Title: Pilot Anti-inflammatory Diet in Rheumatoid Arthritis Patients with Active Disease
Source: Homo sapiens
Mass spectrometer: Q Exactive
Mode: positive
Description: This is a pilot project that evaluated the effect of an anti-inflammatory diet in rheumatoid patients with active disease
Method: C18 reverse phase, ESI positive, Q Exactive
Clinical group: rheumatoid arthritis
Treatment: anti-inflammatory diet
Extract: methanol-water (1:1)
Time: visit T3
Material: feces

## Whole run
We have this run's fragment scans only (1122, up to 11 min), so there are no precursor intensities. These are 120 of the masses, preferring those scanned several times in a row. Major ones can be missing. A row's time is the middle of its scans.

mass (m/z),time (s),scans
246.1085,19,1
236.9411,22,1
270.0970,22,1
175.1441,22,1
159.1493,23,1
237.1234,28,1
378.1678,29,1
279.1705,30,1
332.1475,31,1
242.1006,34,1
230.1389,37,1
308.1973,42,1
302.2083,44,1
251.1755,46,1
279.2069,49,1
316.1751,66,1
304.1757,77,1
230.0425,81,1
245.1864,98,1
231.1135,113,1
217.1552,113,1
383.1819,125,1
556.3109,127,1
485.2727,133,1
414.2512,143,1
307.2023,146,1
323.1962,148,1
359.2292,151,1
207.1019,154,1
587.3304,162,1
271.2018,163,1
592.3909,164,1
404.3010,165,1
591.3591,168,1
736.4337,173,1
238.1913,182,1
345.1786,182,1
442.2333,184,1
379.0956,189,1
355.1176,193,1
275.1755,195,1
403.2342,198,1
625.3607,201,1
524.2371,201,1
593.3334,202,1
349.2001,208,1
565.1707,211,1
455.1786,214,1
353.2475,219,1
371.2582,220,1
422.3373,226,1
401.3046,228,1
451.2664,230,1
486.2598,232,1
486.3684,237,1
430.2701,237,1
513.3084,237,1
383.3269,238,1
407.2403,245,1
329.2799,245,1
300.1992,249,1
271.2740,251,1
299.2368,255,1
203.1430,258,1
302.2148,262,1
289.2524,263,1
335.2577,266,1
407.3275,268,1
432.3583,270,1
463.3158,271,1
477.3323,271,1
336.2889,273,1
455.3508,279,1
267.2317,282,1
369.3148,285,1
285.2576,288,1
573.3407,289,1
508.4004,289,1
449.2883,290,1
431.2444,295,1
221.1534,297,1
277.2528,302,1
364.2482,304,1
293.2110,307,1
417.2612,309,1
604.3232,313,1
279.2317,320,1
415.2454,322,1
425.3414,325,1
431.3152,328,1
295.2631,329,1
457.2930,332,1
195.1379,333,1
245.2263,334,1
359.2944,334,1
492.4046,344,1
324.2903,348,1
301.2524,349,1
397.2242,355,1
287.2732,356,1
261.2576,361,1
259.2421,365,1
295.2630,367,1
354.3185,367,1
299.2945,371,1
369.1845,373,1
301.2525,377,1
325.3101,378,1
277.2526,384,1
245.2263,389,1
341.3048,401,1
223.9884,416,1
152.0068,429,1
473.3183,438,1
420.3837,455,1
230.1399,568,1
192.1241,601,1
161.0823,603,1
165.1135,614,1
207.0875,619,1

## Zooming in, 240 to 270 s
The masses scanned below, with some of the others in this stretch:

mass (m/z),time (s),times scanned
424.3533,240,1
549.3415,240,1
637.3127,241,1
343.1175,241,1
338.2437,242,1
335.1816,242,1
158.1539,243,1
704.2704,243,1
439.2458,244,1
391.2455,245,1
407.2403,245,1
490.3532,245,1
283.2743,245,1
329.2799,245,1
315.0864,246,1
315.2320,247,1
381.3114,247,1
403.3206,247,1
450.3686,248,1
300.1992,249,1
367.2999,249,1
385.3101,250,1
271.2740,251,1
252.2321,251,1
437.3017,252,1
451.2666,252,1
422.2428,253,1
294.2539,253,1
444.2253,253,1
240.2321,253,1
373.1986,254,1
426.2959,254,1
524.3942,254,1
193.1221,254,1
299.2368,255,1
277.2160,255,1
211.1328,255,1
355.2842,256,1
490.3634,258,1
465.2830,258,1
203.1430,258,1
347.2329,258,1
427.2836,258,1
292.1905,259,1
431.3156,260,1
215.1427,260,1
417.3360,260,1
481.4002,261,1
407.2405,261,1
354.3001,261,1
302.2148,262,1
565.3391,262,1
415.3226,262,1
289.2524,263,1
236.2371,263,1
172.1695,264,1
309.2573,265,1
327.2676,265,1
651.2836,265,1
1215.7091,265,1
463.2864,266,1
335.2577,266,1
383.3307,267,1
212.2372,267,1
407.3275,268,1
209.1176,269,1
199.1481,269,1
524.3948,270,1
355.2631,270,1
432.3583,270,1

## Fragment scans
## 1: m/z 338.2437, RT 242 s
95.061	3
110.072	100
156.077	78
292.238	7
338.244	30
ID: C18H31N3O3, [M+H]+, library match (level 2). SMILES CCCCCCCCCCCC(=O)NC(Cc1c[nH]cn1)C(=O)O The spectrum does not separate it from His-C12:0.
Assigned peaks: 95.061 = C5H7N2+ | 110.072 = C5H8N3+ | 156.077 = C6H10N3O2+ | 292.238 = C17H30N3O+ loss of CH2O2 | 338.244 = C18H32N3O3+ precursor

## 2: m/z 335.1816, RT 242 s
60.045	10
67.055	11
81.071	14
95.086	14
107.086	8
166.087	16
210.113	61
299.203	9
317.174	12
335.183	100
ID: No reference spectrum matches. Tentative formulas, best first: C14H27N2O7+, score 0.85. If right, neutral C14H26N2O7, [M+H]+. Assuming C14H27N2O7+: assigned product ions: 210.113 C11H16NO3+, 166.087 C9H12NO2+, 107.086 C8H11+, 95.086 C7H11+, 81.071 C6H9+, 67.055 C5H7+, 60.045 C2H6NO+.

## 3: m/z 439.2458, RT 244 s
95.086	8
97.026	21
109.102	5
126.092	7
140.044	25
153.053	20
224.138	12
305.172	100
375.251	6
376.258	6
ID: Tentative composition C25H36NaO5+. Another ion of the same compound would help confirm this.
Assigned peaks: 95.086 = C7H11+ | 97.026 = C3H6NaO2+ | 109.102 = C8H13+ | 153.053 = C6H10NaO3+ | 305.172 = C16H26NaO4+

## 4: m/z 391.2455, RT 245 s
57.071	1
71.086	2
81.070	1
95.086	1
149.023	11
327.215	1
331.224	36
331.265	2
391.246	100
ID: C21H36NaO5+; most likely C21H36O5 as [M+Na]+. No structure assigned.
Structure candidates for C21H36O5 [M+Na]+, most likely first: 1,2r-diacetoxy-4r-hydroxy-n-heptadeca-16-yne, C#CCCCCCCCCCCCC(O)CC(COC(C)=O)OC(C)=O (0.10) | [(2R,4R)-2-acetyloxy-1-hydroxyheptadec-16-yn-4-yl] acetate, C#CCCCCCCCCCCCC(CC(CO)OC(C)=O)OC(C)=O (0.10) | 1,4r-diacetoxy-2r-hydroxy-n-heptadec-16-yne, C#CCCCCCCCCCCCC(CC(O)COC(C)=O)OC(C)=O (0.04) | something else (0.76)
Assigned peaks: 71.086 = C5H11+ | 149.023 = C8H5O3+ | 331.224 = C19H32NaO3+ loss of C2H4O2 | 391.246 = C21H36NaO5+ precursor

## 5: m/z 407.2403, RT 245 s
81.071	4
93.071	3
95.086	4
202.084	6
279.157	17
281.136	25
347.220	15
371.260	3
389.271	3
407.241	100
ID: C21H36NaO6+; most likely C21H36O6 as [M+Na]+. No structure assigned.
Assigned peaks: 81.071 = C6H9+ | 93.071 = C7H9+ | 95.086 = C7H11+ | 279.157 = C14H24NaO4+ | 281.136 = C13H22NaO5+ | 347.220 = C19H32NaO4+ loss of C2H4O2 | 407.241 = C21H36NaO6+ precursor

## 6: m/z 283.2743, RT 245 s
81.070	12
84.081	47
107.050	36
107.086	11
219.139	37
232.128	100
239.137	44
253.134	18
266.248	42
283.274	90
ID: Tentative composition C17H35N2O+.

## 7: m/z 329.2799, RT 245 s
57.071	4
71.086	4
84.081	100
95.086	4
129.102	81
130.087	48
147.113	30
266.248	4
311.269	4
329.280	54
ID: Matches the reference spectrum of Lys-C12:0. Formula C18H36N2O3, ion [M+H]+, structure CCCCCCCCCCCC(=O)NC(CCCCN)C(=O)O. Branching and double-bond position are not determined by this spectrum.
Assigned peaks: 57.071 = C4H9+ | 71.086 = C5H11+ | 84.081 = C5H10N+ | 95.086 = C7H11+ | 129.102 = C6H13N2O+ | 130.087 = C6H12NO2+ | 147.113 = C6H15N2O2+ | 266.248 = C17H32NO+ loss of CH5NO2 | 311.269 = C18H35N2O2+ loss of H2O | 329.280 = C18H37N2O3+ precursor

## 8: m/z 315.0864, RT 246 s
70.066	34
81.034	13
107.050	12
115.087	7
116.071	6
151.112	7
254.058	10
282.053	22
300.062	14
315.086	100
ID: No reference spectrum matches. No formula scored well. Fragments with one fitting formula: 116.071 C5H10NO2+, 115.087 C5H11N2O+, 107.050 C7H7O+, 81.034 C5H5O+, 70.066 C4H8N+. Possible markers: 70.066 (proline immonium).

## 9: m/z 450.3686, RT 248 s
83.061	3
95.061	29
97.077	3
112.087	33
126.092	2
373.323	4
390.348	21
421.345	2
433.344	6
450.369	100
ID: The ion is C26H48N3O3+.
Structure candidates for C26H47N3O3 [M+H]+, most likely first: His-C20:0, CCCCCCCCCCCCCCCCCCCC(=O)NC(Cc1ncc[nH]1)C(=O)O (0.15) | 2-(icosanoylamino)-3-(1H-imidazol-5-yl)propanoic acid, CCCCCCCCCCCCCCCCCCCC(=O)NC(Cc1cnc[nH]1)C(=O)O (in silico) (0.06) | something else (0.79)
Assigned peaks: 83.061 = C4H7N2+ | 95.061 = C5H7N2+ | 97.077 = C5H9N2+ | 112.087 = C5H10N3+ | 126.092 = C7H12NO+ | 373.323 = C24H41N2O+ loss of C2H7NO2 | 390.348 = C24H44N3O+ loss of C2H4O2 | 421.345 = C25H45N2O3+ loss of CH3N | 433.344 = C26H45N2O3+ loss of NH3 | 450.369 = C26H48N3O3+ precursor

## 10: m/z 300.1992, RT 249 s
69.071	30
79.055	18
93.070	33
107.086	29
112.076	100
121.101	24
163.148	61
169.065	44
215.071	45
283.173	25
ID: The ion is C16H30NO2S+. A better scan would help confirm this.
Assigned peaks: 69.071 = C5H9+ | 79.055 = C6H7+ | 93.070 = C7H9+ | 107.086 = C8H11+ | 112.076 = C6H10NO+ | 121.101 = C9H13+ | 163.148 = C12H19+ | 283.173 = C16H27O2S+ loss of NH3

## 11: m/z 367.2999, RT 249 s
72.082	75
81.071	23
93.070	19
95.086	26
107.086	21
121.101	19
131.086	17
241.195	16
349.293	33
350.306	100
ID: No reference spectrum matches. No formula scored well. Fragments with one fitting formula: 131.086 C10H11+, 121.101 C9H13+, 107.086 C8H11+, 95.086 C7H11+, 93.070 C7H9+, 81.071 C6H9+, 72.082 C4H10N+.

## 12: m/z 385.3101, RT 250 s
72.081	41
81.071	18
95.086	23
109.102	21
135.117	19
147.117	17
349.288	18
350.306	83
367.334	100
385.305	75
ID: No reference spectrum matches. No formula scored well. Fragments with one fitting formula: 147.117 C11H15+, 135.117 C10H15+, 109.102 C8H13+, 95.086 C7H11+, 81.071 C6H9+, 72.081 C4H10N+.

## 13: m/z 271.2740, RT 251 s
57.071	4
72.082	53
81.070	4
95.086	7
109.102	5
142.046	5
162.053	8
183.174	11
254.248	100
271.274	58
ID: C16H35N2O+; most likely C16H34N2O as [M+H]+. No structure assigned.
Assigned peaks: 57.071 = C4H9+ | 72.082 = C4H10N+ | 81.070 = C6H9+ | 95.086 = C7H11+ | 109.102 = C8H13+ | 183.174 = C12H23O+ loss of C4H12N2 | 254.248 = C16H32NO+ loss of NH3 | 271.274 = C16H35N2O+ precursor

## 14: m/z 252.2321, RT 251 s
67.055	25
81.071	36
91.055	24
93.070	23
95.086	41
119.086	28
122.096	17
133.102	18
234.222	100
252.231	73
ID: C16H30NO+; most likely C16H29NO as [M+H]+. No structure assigned.
Assigned peaks: 67.055 = C5H7+ | 81.071 = C6H9+ | 91.055 = C7H7+ | 93.070 = C7H9+ | 95.086 = C7H11+ | 119.086 = C9H11+ | 122.096 = C8H12N+ | 133.102 = C10H13+ | 234.222 = C16H28N+ loss of H2O | 252.231 = C16H30NO+ precursor

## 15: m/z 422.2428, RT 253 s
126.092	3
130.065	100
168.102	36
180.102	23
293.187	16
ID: C25H32N3O3+; most likely C25H31N3O3 as [M+H]+. No structure assigned.
Assigned peaks: 130.065 = C9H8N+ | 168.102 = C9H14NO2+ | 180.102 = C10H14NO2+ | 293.187 = C16H25N2O3+

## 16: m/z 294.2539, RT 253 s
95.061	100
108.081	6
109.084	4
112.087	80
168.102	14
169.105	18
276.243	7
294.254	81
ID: C17H32N3O+; most likely C17H31N3O as [M+H]+. No structure assigned.
Assigned peaks: 95.061 = C5H7N2+ | 108.081 = C7H10N+ | 112.087 = C5H10N3+ | 276.243 = C17H30N3+ loss of H2O | 294.254 = C17H32N3O+ precursor

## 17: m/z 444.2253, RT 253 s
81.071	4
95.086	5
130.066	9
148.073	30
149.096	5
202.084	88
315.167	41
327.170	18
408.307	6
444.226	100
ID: Comes out with scan 15, and the two masses fit one molecule, C25H31N3O3, as [M+H]+ there and [M+Na]+ here. The ion is then C25H31N3NaO3+.
Assigned peaks: 81.071 = C6H9+ | 95.086 = C7H11+ | 130.066 = C9H8N+ | 148.073 = C7H11NNaO+ | 149.096 = C10H13O+ | 202.084 = C10H13NNaO2+ | 315.167 = C16H24N2NaO3+ | 327.170 = C17H24N2NaO3+ | 444.226 = C25H31N3NaO3+ precursor

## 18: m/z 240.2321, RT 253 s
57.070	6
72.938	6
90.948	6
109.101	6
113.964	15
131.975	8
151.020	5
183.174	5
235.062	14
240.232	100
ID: Tentative composition C15H30NO+. This spectrum alone may not be enough to confirm it.

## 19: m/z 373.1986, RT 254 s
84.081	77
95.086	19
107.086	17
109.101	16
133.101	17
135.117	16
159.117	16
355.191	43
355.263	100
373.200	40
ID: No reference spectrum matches. No formula scored well. Fragments with one fitting formula: 159.117 C12H15+, 135.117 C10H15+, 133.101 C10H13+, 109.101 C8H13+, 107.086 C8H11+, 95.086 C7H11+, 84.081 C5H10N+. Possible markers: 84.081 (lysine or pipecolate immonium).

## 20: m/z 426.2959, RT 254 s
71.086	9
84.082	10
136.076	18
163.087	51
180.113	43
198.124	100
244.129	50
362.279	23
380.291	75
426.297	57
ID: Tentative composition C22H40N3O5+.
Assigned peaks: 71.086 = C5H11+ | 84.082 = C5H10N+ | 136.076 = C8H10NO+ | 163.087 = C9H11N2O+ | 180.113 = C9H14N3O+ | 198.124 = C9H16N3O2+ | 244.129 = C10H18N3O4+ | 362.279 = C21H36N3O2+ loss of CH2O2 + H2O | 380.291 = C21H38N3O3+ loss of CH2O2 | 426.297 = C22H40N3O5+ precursor

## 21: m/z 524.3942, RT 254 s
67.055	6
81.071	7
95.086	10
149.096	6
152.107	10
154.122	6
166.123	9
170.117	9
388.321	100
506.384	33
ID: Tentative composition C30H54NO6+.
Assigned peaks: 67.055 = C5H7+ | 81.071 = C6H9+ | 95.086 = C7H11+ | 149.096 = C10H13O+ | 152.107 = C9H14NO+ | 154.122 = C9H16NO+ | 166.123 = C10H16NO+ | 170.117 = C9H16NO2+ | 388.321 = C25H42NO2+ | 506.384 = C30H52NO5+ loss of H2O

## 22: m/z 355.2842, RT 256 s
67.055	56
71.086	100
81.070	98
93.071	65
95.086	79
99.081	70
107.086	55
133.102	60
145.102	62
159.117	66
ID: Tentatively the lipid MG 18:2 (C21H38O4, [M+H]+).
Assigned peaks: 67.055 = C5H7+ | 71.086 = C5H11+ | 81.070 = C6H9+ | 93.071 = C7H9+ | 95.086 = C7H11+ | 99.081 = C6H11O+ | 107.086 = C8H11+ | 133.102 = C10H13+ | 145.102 = C11H13+ | 159.117 = C12H15+

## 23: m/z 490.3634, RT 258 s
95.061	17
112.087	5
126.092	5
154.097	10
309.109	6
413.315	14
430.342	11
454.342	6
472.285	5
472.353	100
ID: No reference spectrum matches. No formula scored well. Mass differences fit H2O to 472.353, C2H4O2 to 430.342. Fragments with one fitting formula: 154.097 C7H12N3O+, 95.061 C5H7N2+.

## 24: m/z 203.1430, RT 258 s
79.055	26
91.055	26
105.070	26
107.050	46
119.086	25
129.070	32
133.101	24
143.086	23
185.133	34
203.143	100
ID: The ion is C14H19O+.
Assigned peaks: 79.055 = C6H7+ | 91.055 = C7H7+ | 105.070 = C8H9+ loss of C6H10O | 107.050 = C7H7O+ loss of C7H12 | 119.086 = C9H11+ loss of C5H8O | 129.070 = C10H9+ loss of C4H10O | 133.101 = C10H13+ loss of C4H6O | 143.086 = C11H11+ loss of C3H8O | 185.133 = C14H17+ loss of H2O | 203.143 = C14H19O+ precursor

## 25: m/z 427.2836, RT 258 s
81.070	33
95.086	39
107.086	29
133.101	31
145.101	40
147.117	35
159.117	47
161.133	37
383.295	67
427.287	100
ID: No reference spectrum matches. No formula scored well. Mass differences fit CO2 to 383.295. Fragments with one fitting formula: 161.133 C12H17+, 159.117 C12H15+, 147.117 C11H15+, 145.101 C11H13+, 133.101 C10H13+, 107.086 C8H11+, 95.086 C7H11+, 81.070 C6H9+.

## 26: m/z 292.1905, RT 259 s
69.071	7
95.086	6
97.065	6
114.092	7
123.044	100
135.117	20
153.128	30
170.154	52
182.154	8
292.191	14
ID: [M+H]+ of C17H25NO3; best candidate, uncertain: N-[(3,4-dihydroxyphenyl)methyl]-8-methylnon-6-enamide, CC(C)C=CCCCCC(=O)NCc1ccc(O)c(O)c1.
Structure candidates for C17H25NO3 [M+H]+, most likely first: N-[(3,4-dihydroxyphenyl)methyl]-8-methylnon-6-enamide, CC(C)C=CCCCCC(=O)NCc1ccc(O)c(O)c1 (0.61) | something else (0.39)
Assigned peaks: 69.071 = C5H9+ | 95.086 = C7H11+ | 97.065 = C6H9O+ | 114.092 = C6H12NO+ | 123.044 = C7H7O2+ | 135.117 = C10H15+ | 153.128 = C10H17O+ | 170.154 = C10H20NO+ | 182.154 = C11H20NO+ | 292.191 = C17H26NO3+ precursor

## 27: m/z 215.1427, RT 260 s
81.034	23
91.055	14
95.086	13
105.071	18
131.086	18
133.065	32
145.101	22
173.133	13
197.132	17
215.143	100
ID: The ion is C15H19O+.
Assigned peaks: 81.034 = C5H5O+ | 91.055 = C7H7+ | 95.086 = C7H11+ | 105.071 = C8H9+ | 131.086 = C10H11+ loss of C5H8O | 133.065 = C9H9O+ loss of C6H10 | 145.101 = C11H13+ loss of C4H6O | 173.133 = C13H17+ loss of C2H2O | 197.132 = C15H17+ loss of H2O | 215.143 = C15H19O+ precursor

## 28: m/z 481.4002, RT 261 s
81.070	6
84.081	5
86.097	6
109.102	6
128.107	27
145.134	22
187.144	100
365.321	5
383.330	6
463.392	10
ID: C28H53N2O4+; most likely C28H52N2O4 as [M+H]+. No structure assigned. A better scan would help confirm this.
Assigned peaks: 81.070 = C6H9+ | 84.081 = C5H10N+ | 86.097 = C5H12N+ | 109.102 = C8H13+ | 128.107 = C7H14NO+ | 145.134 = C7H17N2O+ | 187.144 = C9H19N2O2+ | 365.321 = C27H41+ | 383.330 = C27H43O+ | 463.392 = C28H51N2O3+ loss of H2O

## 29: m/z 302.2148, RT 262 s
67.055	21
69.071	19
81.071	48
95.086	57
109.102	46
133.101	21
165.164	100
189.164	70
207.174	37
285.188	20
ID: Tentative composition C16H32NO2S+.
Assigned peaks: 67.055 = C5H7+ | 69.071 = C5H9+ | 81.071 = C6H9+ | 95.086 = C7H11+ | 109.102 = C8H13+ | 133.101 = C10H13+ | 165.164 = C12H21+ | 189.164 = C14H21+ | 207.174 = C14H23O+ | 285.188 = C16H29O2S+ loss of NH3

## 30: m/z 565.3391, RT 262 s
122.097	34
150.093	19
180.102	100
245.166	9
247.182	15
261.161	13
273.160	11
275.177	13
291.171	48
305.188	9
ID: Tentative composition C32H45N4O5+.
Assigned peaks: 122.097 = C8H12N+ | 180.102 = C10H14NO2+ | 245.166 = C15H21N2O+ | 261.161 = C15H21N2O2+ | 273.160 = C16H21N2O2+ | 275.177 = C16H23N2O2+ | 291.171 = C16H23N2O3+ | 305.188 = C17H25N2O3+

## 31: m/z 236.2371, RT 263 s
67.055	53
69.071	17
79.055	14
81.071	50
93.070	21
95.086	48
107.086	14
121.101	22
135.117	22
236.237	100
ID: The ion is C16H30N+.
Assigned peaks: 67.055 = C5H7+ | 69.071 = C5H9+ | 79.055 = C6H7+ | 81.071 = C6H9+ | 93.070 = C7H9+ | 95.086 = C7H11+ | 107.086 = C8H11+ | 121.101 = C9H13+ | 135.117 = C10H15+ | 236.237 = C16H30N+ precursor

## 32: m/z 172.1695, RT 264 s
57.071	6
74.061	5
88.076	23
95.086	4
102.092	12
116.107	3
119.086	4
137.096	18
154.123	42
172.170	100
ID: C10H22NO+; most likely C10H21NO as [M+H]+. No structure assigned.

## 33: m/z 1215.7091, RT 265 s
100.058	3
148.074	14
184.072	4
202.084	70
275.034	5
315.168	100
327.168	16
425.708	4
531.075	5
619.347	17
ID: Tentative composition C66H96N8NaO12+.
Assigned peaks: 148.074 = C7H11NNaO+ | 184.072 = C7H10N3O3+

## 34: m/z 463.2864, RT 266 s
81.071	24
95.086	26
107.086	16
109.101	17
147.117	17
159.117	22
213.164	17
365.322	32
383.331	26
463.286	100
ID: C27H43O4S+; most likely C27H46O6S as [M+H-2H2O]+. No structure assigned.
Assigned peaks: 81.071 = C6H9+ | 95.086 = C7H11+ | 107.086 = C8H11+ | 109.101 = C8H13+ | 147.117 = C11H15+ | 159.117 = C12H15+ | 213.164 = C16H21+ | 365.322 = C27H41+ loss of H2O4S | 383.331 = C27H43O+ loss of SO3 | 463.286 = C27H43O4S+ precursor

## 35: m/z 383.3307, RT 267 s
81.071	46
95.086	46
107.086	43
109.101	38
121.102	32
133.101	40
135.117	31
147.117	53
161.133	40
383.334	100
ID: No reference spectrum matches. No formula scored well. Fragments with one fitting formula: 161.133 C12H17+, 147.117 C11H15+, 135.117 C10H15+, 133.101 C10H13+, 121.102 C9H13+, 109.101 C8H13+, 107.086 C8H11+, 95.086 C7H11+, 81.071 C6H9+.

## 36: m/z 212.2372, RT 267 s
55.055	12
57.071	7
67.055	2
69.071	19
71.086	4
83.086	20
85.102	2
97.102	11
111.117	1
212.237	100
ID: The ion is C14H30N+.
Assigned peaks: 55.055 = C4H7+ | 57.071 = C4H9+ | 67.055 = C5H7+ | 69.071 = C5H9+ | 71.086 = C5H11+ | 83.086 = C6H11+ | 85.102 = C6H13+ | 97.102 = C7H13+ | 111.117 = C8H15+ | 212.237 = C14H30N+ precursor

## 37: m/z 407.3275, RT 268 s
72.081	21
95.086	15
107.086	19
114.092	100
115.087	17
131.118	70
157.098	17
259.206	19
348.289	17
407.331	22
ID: The ion is C24H43N2O3+.
Assigned peaks: 72.081 = C4H10N+ | 95.086 = C7H11+ | 107.086 = C8H11+ | 114.092 = C6H12NO+ | 115.087 = C5H11N2O+ | 131.118 = C6H15N2O+ | 157.098 = C7H13N2O2+ | 259.206 = C18H27O+ | 348.289 = C22H38NO2+ loss of C2H5NO | 407.331 = C24H43N2O3+ precursor

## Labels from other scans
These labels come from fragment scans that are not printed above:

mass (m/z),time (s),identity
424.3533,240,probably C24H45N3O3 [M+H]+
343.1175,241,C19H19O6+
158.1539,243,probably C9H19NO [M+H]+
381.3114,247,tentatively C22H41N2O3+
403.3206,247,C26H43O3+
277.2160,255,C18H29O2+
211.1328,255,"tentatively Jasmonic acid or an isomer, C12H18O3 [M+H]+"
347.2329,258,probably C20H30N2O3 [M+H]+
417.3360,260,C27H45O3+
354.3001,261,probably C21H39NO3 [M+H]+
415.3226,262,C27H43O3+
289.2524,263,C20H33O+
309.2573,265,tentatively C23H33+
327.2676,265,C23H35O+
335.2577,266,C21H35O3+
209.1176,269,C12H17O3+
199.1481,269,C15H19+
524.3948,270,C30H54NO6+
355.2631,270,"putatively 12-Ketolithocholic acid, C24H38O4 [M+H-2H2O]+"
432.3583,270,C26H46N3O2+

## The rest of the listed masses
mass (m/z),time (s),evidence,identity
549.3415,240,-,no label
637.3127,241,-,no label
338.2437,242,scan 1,"putatively CCCCCCCCCCCC(=O)NC(Cc1c[nH]cn1)C(=O)O or an isomer, C18H31N3O3 [M+H]+"
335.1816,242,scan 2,no label
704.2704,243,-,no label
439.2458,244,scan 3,tentatively C25H36NaO5+
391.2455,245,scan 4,probably C21H36O5 [M+Na]+
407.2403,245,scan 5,probably C21H36O6 [M+Na]+
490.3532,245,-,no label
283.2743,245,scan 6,tentatively C17H35N2O+
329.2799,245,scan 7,"putatively Lys-C12:0 or an isomer, C18H36N2O3 [M+H]+"
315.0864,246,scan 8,no label
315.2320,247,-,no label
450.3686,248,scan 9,C26H48N3O3+
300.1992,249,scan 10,probably C16H30NO2S+
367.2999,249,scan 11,no label
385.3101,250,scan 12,no label
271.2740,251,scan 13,probably C16H34N2O [M+H]+
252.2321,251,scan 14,probably C16H29NO [M+H]+
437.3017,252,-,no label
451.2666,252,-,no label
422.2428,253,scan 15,probably C25H31N3O3 [M+H]+
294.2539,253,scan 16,probably C17H31N3O [M+H]+
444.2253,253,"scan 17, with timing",probably [M+Na]+ of the molecule that gives 422.2428 (C25H31N3O3)
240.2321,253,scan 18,tentatively C15H30NO+
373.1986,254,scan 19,no label
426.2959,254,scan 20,tentatively C22H40N3O5+
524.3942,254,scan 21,tentatively C30H54NO6+
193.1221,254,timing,probably [M+H-H2O]+ of the molecule that gives 211.1328 (tentatively Jasmonic acid or an isomer)
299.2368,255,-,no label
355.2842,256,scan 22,"tentatively MG 18:2, C21H38O4 [M+H]+"
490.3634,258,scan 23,no label
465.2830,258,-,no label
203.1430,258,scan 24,C14H19O+
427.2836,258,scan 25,no label
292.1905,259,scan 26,"tentatively N-[(3,4-dihydroxyphenyl)methyl]-8-methylnon-6-enamide, C17H25NO3 [M+H]+"
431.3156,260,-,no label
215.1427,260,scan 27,C15H19O+
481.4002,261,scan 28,probably C28H52N2O4 [M+H]+
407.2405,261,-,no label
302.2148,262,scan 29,tentatively C16H32NO2S+
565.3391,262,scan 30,tentatively C32H45N4O5+
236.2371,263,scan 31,C16H30N+
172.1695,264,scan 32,probably C10H21NO [M+H]+
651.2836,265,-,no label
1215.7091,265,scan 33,tentatively C66H96N8NaO12+
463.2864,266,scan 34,probably C27H46O6S [M+H-2H2O]+
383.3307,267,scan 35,no label
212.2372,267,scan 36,C14H30N+
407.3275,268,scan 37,C24H43N2O3+

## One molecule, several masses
- At 253 s, 2 masses probably come from one molecule, C25H31N3O3: 422.2428 [M+H]+ and 444.2253 [M+Na]+.
- At 255 s, 2 masses probably come from one molecule, tentatively Jasmonic acid or an isomer (C12H18O3): 211.1328 [M+H]+ and 193.1221 [M+H-H2O]+.